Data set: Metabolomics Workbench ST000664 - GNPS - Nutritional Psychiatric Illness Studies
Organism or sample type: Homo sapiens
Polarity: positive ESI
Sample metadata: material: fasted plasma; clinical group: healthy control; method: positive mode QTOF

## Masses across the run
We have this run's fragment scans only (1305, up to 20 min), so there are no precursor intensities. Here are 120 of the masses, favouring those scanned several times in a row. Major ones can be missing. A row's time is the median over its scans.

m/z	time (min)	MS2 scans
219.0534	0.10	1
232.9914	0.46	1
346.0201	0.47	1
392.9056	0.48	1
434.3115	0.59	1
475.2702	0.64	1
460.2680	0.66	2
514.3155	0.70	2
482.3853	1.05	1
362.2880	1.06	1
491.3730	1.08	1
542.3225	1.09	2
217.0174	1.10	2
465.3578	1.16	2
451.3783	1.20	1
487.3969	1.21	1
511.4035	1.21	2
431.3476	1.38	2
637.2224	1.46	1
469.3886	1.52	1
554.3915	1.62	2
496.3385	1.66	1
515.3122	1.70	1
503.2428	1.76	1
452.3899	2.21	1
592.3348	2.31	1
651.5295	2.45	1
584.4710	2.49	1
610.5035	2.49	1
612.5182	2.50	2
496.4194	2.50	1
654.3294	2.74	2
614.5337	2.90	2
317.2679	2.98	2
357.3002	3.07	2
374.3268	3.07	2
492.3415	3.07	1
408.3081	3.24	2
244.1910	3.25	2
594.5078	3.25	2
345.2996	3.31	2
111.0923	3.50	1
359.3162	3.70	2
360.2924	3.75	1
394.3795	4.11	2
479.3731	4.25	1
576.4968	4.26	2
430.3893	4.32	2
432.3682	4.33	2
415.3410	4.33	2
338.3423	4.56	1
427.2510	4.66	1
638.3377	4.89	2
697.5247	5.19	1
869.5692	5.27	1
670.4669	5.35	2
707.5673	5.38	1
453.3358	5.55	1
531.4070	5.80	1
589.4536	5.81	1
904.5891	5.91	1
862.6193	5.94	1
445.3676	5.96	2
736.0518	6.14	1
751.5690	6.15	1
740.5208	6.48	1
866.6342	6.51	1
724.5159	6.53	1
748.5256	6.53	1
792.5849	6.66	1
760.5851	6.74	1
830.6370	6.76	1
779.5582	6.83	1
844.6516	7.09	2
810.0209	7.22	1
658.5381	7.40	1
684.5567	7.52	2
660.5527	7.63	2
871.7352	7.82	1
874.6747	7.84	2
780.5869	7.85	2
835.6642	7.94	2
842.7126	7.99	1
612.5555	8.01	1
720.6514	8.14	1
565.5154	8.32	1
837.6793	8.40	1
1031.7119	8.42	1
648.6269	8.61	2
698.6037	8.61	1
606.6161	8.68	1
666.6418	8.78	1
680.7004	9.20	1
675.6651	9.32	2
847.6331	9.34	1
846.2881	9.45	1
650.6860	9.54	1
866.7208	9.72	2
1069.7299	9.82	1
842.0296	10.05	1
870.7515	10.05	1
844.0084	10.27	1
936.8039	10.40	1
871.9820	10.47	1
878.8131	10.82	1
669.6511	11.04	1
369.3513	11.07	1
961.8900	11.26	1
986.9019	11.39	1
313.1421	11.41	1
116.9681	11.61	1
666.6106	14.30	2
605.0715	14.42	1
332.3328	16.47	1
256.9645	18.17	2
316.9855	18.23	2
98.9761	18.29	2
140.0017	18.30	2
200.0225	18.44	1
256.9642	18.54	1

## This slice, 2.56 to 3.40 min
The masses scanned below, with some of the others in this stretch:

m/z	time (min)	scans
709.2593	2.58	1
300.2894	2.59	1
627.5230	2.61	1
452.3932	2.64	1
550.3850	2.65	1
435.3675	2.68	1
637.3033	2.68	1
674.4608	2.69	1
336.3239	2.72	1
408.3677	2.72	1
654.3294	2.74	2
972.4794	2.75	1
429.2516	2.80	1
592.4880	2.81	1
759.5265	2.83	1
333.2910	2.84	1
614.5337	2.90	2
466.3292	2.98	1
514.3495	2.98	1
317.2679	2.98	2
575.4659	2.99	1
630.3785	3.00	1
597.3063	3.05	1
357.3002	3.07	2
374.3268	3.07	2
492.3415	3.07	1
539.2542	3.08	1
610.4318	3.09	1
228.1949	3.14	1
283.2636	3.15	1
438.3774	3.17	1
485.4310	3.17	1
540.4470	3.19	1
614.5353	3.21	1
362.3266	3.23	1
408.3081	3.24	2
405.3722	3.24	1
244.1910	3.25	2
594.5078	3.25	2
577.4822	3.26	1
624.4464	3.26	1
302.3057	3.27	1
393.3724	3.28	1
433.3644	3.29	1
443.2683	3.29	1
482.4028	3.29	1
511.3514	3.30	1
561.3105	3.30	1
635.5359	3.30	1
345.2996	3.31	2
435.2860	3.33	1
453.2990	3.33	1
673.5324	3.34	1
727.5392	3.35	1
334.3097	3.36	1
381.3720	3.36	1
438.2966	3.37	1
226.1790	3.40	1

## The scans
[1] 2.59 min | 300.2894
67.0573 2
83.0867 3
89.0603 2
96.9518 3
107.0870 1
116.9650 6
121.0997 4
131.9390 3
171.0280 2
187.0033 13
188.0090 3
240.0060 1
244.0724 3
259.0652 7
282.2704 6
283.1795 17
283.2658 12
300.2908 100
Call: Tentative composition C18H38NO2+.

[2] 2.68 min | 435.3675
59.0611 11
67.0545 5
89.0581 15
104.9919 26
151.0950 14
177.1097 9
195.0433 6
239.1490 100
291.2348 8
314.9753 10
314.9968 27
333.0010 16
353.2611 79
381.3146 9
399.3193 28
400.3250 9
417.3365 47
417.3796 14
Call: Tentative composition C24H51O6+. This scan alone may not settle the call.

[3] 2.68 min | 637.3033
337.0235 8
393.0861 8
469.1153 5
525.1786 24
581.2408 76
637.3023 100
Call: Neutral losses: C4H8 to 581.2408. Tentative composition C33H51O8P2+. Another ion of the same compound would help confirm this. (p = 0.76)

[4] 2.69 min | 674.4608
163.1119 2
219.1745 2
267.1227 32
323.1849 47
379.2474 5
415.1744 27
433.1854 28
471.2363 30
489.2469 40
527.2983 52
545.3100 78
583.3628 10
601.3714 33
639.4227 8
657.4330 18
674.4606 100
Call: Fragments: 545.3100 C31H45O8+, 489.2469 C27H37O8+, 323.1849 C18H27O5+. Likely CC(C)(C)c1cc(CCC(=O)OCC(CO)(CO)COC(=O)CCc2cc(C(C)(C)C)c(O)c(C(C)(C)C)c2)cc(C(C)(C)C)c1O (C39H60O8, [M+NH4]+). (p = 0.71). Class: Benzene and substituted derivatives.
Ranked candidates for C39H60O8 [M+NH4]+:
  CC(C)(C)c1cc(CCC(=O)OCC(CO)(CO)COC(=O)CCc2cc(C(C)(C)C)c(O)c(C(C)(C)C)c2)cc(C(C)(C)C)c1O, p=0.71
  none of these, p=0.29

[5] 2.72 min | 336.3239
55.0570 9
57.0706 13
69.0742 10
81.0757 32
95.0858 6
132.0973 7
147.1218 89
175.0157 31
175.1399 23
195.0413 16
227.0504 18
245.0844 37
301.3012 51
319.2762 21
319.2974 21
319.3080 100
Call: Neutral losses: NH3 to 319.2974. Low-mass fragments fit 95.0858 C7H11+, 57.0706 C4H9+.

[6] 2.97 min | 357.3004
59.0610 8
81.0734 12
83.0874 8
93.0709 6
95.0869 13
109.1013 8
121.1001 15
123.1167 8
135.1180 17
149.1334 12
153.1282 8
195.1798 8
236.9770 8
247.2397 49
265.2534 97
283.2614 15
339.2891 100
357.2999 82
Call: [M+H]+ of MG 18:1, C21H40O4; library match, given at the level the spectrum supports. Belongs to monoacylglycerol.

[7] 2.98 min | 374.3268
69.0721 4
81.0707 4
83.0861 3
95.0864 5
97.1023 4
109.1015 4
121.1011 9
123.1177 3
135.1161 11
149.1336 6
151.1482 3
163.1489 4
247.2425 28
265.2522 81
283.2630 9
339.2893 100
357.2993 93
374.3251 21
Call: Comes out with scan 6, and together they fit one molecule, C21H40O4, as [M+H]+ there and [M+NH4]+ here. Peaks explained: 357.2993 C21H41O4+, 339.2893 C21H39O3+, 265.2522 C18H33O+. [M+NH4]+ of MG 18:1, C21H40O4. (p = 0.91)

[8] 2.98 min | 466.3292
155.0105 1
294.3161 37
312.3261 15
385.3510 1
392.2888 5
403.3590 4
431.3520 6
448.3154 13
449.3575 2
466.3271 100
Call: Probably LPE O-18:1, C23H48NO6P, as [M+H]+. This scan alone may not settle the call. (p = 0.72)

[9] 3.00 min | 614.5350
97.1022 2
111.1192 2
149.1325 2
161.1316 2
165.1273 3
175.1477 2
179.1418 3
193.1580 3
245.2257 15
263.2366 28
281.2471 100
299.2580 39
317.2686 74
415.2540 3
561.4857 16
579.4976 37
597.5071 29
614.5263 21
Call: Ion C36H72NO6+, likely [M+NH4]+ of C36H68O6; structure open. (p = 0.91)

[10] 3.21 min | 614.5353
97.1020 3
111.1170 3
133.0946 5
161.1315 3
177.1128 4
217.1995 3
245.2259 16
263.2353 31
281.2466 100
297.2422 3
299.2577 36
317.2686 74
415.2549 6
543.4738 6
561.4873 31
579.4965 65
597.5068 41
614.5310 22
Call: Ion C36H72NO6+, likely [M+NH4]+ of C36H68O6; structure open. (p = 0.89)

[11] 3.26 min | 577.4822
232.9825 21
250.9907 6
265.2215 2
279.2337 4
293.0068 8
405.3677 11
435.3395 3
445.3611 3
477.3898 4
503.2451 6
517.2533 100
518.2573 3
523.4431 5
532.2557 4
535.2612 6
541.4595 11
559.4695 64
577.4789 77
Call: Tentative composition C36H65O5+. This scan alone may not settle the call.

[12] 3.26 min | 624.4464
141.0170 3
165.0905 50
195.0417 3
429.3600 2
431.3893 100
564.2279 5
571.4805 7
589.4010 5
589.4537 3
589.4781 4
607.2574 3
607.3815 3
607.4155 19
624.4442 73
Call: Ion C35H62NO8+, likely [M+NH4]+ of C35H58O8; structure open. (p = 0.91). Class: Prenol lipids. This scan alone may not settle the call.
Ranked candidates for C35H58O8 [M+NH4]+:
  Cc1c(C)c2c(c(C)c1OC1OC(C(=O)O)C(O)C(O)C1O)CCC(C)(CCCC(C)CCCC(C)CCCC(C)C)O2 (in silico), p=0.19
  none of these, p=0.81

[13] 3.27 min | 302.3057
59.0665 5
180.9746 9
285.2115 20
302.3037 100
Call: Tentative composition C18H40NO2+.

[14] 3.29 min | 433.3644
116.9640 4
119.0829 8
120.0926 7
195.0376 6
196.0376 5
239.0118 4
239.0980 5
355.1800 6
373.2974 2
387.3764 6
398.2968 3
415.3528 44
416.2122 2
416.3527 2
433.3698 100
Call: Candidate ion formulas, none certain: C23H49N2O5+ 0.26.

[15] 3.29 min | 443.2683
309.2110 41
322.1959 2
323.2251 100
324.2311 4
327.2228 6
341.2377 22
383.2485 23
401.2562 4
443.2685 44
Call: Neutral losses: C2H4O2 to 383.2485. Candidate ion formulas, none certain: C21H39N4O4S+ 0.09.

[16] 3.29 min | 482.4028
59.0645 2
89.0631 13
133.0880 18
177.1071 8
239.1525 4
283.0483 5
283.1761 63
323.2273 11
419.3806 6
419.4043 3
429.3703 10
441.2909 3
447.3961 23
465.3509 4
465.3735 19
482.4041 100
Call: The ion is C25H56NO7+. This scan alone may not settle the call.

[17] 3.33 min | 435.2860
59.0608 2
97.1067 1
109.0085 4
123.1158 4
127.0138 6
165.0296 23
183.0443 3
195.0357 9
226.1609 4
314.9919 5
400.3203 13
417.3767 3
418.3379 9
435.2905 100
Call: Tentative composition C22H44O6P+. Another ion of the same compound would help confirm this.

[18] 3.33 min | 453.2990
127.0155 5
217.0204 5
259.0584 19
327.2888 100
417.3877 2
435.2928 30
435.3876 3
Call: Ion C22H46O7P+, likely [M+H]+ of C22H45O7P; structure open. (p = 0.82).
Ranked candidates for C22H45O7P [M+H]+:
  CCCCCCCCCCCCCCCCC(=O)OCC(O)COP(=O)(OC)OC (in silico), p=0.15
  none of these, p=0.85

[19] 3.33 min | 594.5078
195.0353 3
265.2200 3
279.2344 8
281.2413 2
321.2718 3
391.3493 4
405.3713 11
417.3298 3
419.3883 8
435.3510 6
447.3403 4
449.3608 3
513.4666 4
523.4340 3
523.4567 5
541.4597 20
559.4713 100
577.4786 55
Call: Neutral losses: H2O + NH3 to 559.4713. Ion C36H68NO5+, likely [M+NH4]+ of C36H64O5; structure open. (p = 0.85)

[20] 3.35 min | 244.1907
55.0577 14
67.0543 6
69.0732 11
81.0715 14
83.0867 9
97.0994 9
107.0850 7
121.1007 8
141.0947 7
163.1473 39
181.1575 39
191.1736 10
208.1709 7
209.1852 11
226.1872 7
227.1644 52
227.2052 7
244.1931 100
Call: Neutral losses: NH3 to 227.1644, 2 H2O to 208.1709. Low-mass fragments fit 83.0867 C6H11+, 67.0543 C5H7+.

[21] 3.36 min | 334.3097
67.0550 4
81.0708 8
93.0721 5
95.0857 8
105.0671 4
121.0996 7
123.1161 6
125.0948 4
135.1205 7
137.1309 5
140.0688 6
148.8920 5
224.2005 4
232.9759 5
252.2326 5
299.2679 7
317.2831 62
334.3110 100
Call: Neutral losses: NH3 to 317.2831. The ion is C22H40NO+. This scan alone may not settle the call. (p = 0.97)

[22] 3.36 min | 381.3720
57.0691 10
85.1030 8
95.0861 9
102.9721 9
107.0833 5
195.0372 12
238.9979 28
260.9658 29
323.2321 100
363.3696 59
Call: Tentative composition C25H49O2+. This scan alone may not settle the call.

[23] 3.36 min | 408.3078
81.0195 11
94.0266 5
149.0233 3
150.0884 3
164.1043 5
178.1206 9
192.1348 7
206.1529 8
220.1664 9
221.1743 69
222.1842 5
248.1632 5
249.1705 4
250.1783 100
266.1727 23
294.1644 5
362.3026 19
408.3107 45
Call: Neutral losses: CH2O2 to 362.3026. Tentative composition C22H43NNaO4+. Another ion of the same compound would help confirm this. (p = 0.66)

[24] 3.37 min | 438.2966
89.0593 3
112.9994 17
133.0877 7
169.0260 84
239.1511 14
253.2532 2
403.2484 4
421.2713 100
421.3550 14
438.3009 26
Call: Neutral losses: NH3 to 421.2713. Tentative composition C21H45NO6P+. The call may need more than this one scan. (p = 0.59)

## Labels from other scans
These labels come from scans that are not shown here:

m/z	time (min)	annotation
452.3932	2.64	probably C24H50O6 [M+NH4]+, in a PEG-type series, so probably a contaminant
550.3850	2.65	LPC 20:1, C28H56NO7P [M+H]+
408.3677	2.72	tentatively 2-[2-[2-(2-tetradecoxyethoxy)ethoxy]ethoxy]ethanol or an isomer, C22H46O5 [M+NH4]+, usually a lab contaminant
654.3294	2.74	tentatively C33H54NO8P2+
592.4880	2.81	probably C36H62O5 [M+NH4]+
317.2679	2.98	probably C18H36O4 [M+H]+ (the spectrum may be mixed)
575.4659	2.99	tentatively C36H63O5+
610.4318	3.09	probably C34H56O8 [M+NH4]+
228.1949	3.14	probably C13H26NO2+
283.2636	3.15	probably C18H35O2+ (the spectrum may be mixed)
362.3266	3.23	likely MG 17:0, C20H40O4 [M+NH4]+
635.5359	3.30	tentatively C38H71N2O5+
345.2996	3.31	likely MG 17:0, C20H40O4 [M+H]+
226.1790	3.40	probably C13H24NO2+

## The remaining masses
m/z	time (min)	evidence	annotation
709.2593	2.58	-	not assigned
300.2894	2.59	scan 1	tentatively C18H38NO2+
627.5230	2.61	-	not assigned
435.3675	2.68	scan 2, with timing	probably [M+H]+ of the molecule that gives 452.3932 (C24H50O6), in a PEG-type series, so probably a contaminant
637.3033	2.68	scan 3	tentatively C33H51O8P2+
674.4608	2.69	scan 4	likely CC(C)(C)c1cc(CCC(=O)OCC(CO)(CO)COC(=O)CCc2cc(C(C)(C)C)c(O)c(C(C)(C)C)c2)cc(C(C)(C)C)c1O, C39H60O8 [M+NH4]+, usually a lab contaminant
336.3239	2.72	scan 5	not assigned
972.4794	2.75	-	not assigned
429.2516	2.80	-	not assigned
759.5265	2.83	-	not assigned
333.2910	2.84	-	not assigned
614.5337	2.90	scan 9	probably C36H68O6 [M+NH4]+
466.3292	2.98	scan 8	likely LPE O-18:1, C23H48NO6P [M+H]+
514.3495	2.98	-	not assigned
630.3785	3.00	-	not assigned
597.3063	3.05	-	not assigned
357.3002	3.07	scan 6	putatively MG 18:1, C21H40O4 [M+H]+
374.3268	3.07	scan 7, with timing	probably [M+NH4]+ of the molecule that gives 357.3002 (putatively MG 18:1)
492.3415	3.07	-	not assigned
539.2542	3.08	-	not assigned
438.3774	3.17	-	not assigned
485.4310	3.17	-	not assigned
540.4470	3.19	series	probably an ethoxylated polymer, one of a series 44.026 Da apart in neutral mass
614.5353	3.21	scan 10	probably C36H68O6 [M+NH4]+
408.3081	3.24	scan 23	tentatively C22H43NNaO4+
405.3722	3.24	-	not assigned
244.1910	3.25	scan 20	not assigned
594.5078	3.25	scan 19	probably C36H64O5 [M+NH4]+
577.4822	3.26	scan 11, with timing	probably [M+H]+ of the molecule that gives 594.5078 (C36H64O5)
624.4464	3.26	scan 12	probably C35H58O8 [M+NH4]+
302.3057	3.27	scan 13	tentatively C18H40NO2+
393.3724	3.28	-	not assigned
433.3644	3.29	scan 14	not assigned
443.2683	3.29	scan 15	not assigned
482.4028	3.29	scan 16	probably C25H56NO7+
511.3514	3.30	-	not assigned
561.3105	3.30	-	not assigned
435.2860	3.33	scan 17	tentatively C22H44O6P+
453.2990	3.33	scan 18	probably C22H45O7P [M+H]+
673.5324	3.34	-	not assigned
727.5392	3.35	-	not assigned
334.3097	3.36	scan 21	probably C22H40NO+
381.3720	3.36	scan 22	tentatively C25H49O2+
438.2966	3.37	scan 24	tentatively C21H45NO6P+

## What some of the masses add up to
- At 2.64 min, 2 masses probably come from one molecule, C24H50O6, in a PEG-type series, so probably a contaminant: 452.3932 [M+NH4]+ and 435.3675 [M+H]+.
- At 3.07 min, 2 masses probably come from one molecule, putatively MG 18:1 (C21H40O4): 357.3002 [M+H]+ and 374.3268 [M+NH4]+.
- At 3.25 min, 2 masses probably come from one molecule, C36H64O5: 594.5078 [M+NH4]+ and 577.4822 [M+H]+.